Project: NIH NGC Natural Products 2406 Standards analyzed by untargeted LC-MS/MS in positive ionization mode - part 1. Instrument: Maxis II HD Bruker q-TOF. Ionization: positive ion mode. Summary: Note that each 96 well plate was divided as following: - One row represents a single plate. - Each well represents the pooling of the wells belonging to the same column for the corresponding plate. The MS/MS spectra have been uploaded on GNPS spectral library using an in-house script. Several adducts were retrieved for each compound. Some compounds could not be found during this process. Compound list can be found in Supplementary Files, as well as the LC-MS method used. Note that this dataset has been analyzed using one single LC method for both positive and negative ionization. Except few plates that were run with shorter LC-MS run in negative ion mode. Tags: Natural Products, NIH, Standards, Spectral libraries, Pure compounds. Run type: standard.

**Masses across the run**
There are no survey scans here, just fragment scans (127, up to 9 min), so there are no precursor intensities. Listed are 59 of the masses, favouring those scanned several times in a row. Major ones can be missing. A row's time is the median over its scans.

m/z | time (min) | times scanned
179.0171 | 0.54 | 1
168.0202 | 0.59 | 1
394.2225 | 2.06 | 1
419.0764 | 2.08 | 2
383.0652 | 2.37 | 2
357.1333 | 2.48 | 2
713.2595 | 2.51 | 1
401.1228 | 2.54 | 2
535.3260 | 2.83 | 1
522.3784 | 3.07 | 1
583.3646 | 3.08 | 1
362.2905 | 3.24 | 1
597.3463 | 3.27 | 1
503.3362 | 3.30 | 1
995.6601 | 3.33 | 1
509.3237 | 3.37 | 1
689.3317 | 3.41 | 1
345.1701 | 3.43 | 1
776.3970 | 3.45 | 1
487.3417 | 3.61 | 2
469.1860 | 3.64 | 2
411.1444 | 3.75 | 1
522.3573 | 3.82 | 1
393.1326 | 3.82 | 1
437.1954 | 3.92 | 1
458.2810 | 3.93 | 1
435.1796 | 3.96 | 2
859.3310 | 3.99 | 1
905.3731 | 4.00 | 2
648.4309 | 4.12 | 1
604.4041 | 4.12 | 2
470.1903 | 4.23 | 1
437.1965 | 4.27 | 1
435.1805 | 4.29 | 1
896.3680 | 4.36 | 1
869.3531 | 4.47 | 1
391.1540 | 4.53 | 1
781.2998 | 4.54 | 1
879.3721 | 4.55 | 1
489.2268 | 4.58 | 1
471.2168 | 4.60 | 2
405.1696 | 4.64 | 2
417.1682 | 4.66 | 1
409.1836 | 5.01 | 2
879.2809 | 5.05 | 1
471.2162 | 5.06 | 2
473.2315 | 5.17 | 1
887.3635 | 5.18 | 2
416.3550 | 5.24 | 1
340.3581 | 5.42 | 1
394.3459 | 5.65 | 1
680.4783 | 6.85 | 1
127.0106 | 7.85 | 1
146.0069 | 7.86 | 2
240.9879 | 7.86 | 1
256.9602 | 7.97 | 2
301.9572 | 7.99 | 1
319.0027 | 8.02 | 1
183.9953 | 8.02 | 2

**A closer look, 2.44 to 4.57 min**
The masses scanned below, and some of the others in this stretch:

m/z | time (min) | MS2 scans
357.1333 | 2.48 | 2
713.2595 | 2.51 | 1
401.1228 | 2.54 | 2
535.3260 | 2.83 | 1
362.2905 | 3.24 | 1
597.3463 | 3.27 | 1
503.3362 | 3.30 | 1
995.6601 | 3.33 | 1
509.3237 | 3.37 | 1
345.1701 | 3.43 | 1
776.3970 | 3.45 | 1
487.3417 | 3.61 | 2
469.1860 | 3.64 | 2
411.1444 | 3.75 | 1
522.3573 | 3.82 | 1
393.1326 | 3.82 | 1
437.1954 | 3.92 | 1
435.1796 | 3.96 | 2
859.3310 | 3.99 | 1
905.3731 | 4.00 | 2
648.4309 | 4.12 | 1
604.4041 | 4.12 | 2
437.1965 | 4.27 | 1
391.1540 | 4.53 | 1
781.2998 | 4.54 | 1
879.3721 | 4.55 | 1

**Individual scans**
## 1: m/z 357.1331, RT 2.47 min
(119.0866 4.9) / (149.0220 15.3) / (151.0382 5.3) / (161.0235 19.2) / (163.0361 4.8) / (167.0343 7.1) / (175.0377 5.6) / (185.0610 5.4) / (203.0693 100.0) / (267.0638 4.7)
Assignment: C20H21O6+; most likely C20H20O6 as [M+H]+. No structure assigned. Estimated probability 0.91. Likely class: Linear 1,3-diarylpropanoids.

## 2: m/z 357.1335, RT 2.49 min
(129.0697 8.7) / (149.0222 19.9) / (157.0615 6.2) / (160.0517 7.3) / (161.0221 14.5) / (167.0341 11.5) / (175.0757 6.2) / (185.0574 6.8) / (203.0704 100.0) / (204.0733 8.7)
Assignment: Fragment formulas: 203.0704 C12H11O3+, 149.0222 C8H5O3+. C20H21O6+; most likely C20H20O6 as [M+H]+. No structure assigned. Estimated probability 0.91. Likely class: Linear 1,3-diarylpropanoids.

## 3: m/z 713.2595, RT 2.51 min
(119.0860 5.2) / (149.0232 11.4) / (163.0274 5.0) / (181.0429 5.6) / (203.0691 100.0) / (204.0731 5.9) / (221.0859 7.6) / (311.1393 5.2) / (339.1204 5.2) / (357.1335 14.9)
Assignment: Comes out with scan 1, and together they fit one molecule, C20H20O6, as [M+H]+ there and [2M+H]+ here. So this ion is probably C40H41O12+.

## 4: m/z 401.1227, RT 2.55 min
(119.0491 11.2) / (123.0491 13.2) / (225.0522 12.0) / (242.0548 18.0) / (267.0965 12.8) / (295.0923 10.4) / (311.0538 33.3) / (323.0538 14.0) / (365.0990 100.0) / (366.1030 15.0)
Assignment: Neutral losses: 2 H2O to 365.0990. Ion formula probably C21H21O8+. Estimated probability 0.55.

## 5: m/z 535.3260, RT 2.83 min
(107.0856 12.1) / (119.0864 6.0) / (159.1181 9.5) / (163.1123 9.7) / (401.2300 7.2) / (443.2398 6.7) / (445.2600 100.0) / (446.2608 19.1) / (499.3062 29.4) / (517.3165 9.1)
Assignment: Neutral losses: 2 H2O to 499.3062. Assigned product ions: 517.3165 C30H45O7+, 499.3062 C30H43O6+, 445.2600 C26H37O6+, 163.1123 C11H15O+, 159.1181 C12H15+, 107.0856 C8H11+. Ion formula probably C30H47O8+. Estimated probability 0.77.

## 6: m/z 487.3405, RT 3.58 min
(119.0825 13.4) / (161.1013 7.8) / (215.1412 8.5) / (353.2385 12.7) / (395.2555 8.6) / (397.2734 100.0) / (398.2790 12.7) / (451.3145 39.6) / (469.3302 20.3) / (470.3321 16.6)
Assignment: Assigned ions: 469.3302 C30H45O4+, 397.2734 C26H37O3+, 215.1412 C15H19O+. The ion is C30H47O5+. Estimated probability 0.97.
Candidates for C30H46O5 [M+H]+, with the chance of each: 11-Anhydro-16-oxoalisol A, CC(CC(O)C(O)C(C)(C)O)C1=C2C=CC3C4(C)CCC(=O)C(C)(C)C4CCC3(C)C2(C)CC1=O, p=0.15; something else, p=0.85

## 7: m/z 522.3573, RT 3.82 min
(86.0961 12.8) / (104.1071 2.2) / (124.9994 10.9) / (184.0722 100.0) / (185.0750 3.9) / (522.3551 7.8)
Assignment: The ion is C26H53NO7P+. Estimated probability 1.00. Likely class: Glycerophospholipids.

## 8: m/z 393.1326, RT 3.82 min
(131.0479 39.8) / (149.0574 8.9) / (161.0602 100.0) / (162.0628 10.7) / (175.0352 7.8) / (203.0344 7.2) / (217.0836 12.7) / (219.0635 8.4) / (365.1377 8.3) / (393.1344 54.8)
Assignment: Peaks explained: 365.1377 C20H22NaO5+, 203.0344 C11H7O4+, 175.0352 C8H8NaO3+, 161.0602 C10H9O2+, 149.0574 C7H10NaO2+. Tentatively COc1ccc(CC2C(=O)OCC2Cc2ccc3c(c2)OCO3)cc1OC (C21H22O6, [M+Na]+). Estimated probability 0.57.
Candidates for C21H22O6 [M+Na]+, with the chance of each: COc1ccc(CC2C(=O)OCC2Cc2ccc3c(c2)OCO3)cc1OC, p=0.57; something else, p=0.43

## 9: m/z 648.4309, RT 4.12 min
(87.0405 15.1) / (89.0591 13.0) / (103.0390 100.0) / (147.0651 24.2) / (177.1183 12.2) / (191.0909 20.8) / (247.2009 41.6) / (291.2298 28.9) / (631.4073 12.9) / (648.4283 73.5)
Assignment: C33H62NO11+; most likely C33H58O11 as [M+NH4]+. No structure assigned. Estimated probability 0.92.
Candidates for C33H58O11 [M+NH4]+, with the chance of each: CCCCCCCCCc1ccc(OCCOCCOCCOCCOCCOCCOCCOCCOCC(=O)O)cc1 (in silico), p=0.17; CCC(C)CCC(CC)c1ccc(OCCOCCOCCOCCOCCOCCOCCOCCOCC(=O)O)cc1, p=0.07; something else, p=0.76

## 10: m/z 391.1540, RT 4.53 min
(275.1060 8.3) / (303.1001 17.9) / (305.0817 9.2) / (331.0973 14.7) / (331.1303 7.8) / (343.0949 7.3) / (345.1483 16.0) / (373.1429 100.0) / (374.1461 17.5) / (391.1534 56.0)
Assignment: Neutral losses: H2O to 373.1429, CH2O2 to 345.1483. Peaks explained: 373.1429 C24H21O4+, 345.1483 C23H21O3+, 331.0973 C21H15O4+, 303.1001 C20H15O3+. [M+H]+ of C24H22O5; a weak lead is Mesuagin, CC(C)C(=O)c1c2c(c3oc(=O)cc(-c4ccccc4)c3c1O)C=CC(C)(C)O2 or something close to it. Estimated probability 0.51. Likely class: Neoflavonoids.

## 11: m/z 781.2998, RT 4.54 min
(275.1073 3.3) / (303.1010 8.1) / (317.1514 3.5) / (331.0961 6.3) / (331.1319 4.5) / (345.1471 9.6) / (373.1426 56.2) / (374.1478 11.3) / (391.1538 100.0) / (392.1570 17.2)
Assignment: Appears at about the same time as scan 10, and together they fit one molecule, C24H22O5, as [M+H]+ there and [2M+H]+ here. So this ion is probably C48H45O10+.

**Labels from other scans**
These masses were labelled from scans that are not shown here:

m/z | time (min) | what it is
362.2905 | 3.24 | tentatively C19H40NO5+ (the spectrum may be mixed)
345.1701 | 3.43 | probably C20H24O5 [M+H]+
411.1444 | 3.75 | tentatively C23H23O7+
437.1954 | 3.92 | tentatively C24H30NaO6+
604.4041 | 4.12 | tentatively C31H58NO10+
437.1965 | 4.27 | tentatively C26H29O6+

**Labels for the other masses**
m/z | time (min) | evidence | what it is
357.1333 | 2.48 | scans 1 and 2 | probably C20H20O6 [M+H]+
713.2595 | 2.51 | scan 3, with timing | probably [2M+H]+ of the molecule that gives 357.1333 (C20H20O6)
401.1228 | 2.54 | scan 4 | tentatively C21H21O8+
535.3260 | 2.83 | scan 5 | tentatively C30H47O8+
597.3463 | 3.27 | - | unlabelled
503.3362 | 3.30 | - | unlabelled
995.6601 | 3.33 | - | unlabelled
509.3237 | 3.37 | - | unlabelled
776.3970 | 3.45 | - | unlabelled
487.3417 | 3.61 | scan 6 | C30H47O5+
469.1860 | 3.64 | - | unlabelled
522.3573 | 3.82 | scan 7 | C26H53NO7P+
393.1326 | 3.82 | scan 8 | tentatively COc1ccc(CC2C(=O)OCC2Cc2ccc3c(c2)OCO3)cc1OC, C21H22O6 [M+Na]+
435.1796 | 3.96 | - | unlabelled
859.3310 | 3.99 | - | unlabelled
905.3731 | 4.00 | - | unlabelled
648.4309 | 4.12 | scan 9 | probably C33H58O11 [M+NH4]+
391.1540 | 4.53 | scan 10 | tentatively Mesuagin or an isomer, C24H22O5 [M+H]+
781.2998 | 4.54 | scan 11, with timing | probably [2M+H]+ of the molecule that gives 391.1540 (tentatively Mesuagin or an isomer)
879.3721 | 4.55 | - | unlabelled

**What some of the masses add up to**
- At 2.48 min, 2 masses probably come from one molecule, C20H20O6: 357.1333 [M+H]+ and 713.2595 [2M+H]+.
- At 4.53 min, 2 masses probably come from one molecule, tentatively Mesuagin or an isomer (C24H22O5): 391.1540 [M+H]+ and 781.2998 [2M+H]+.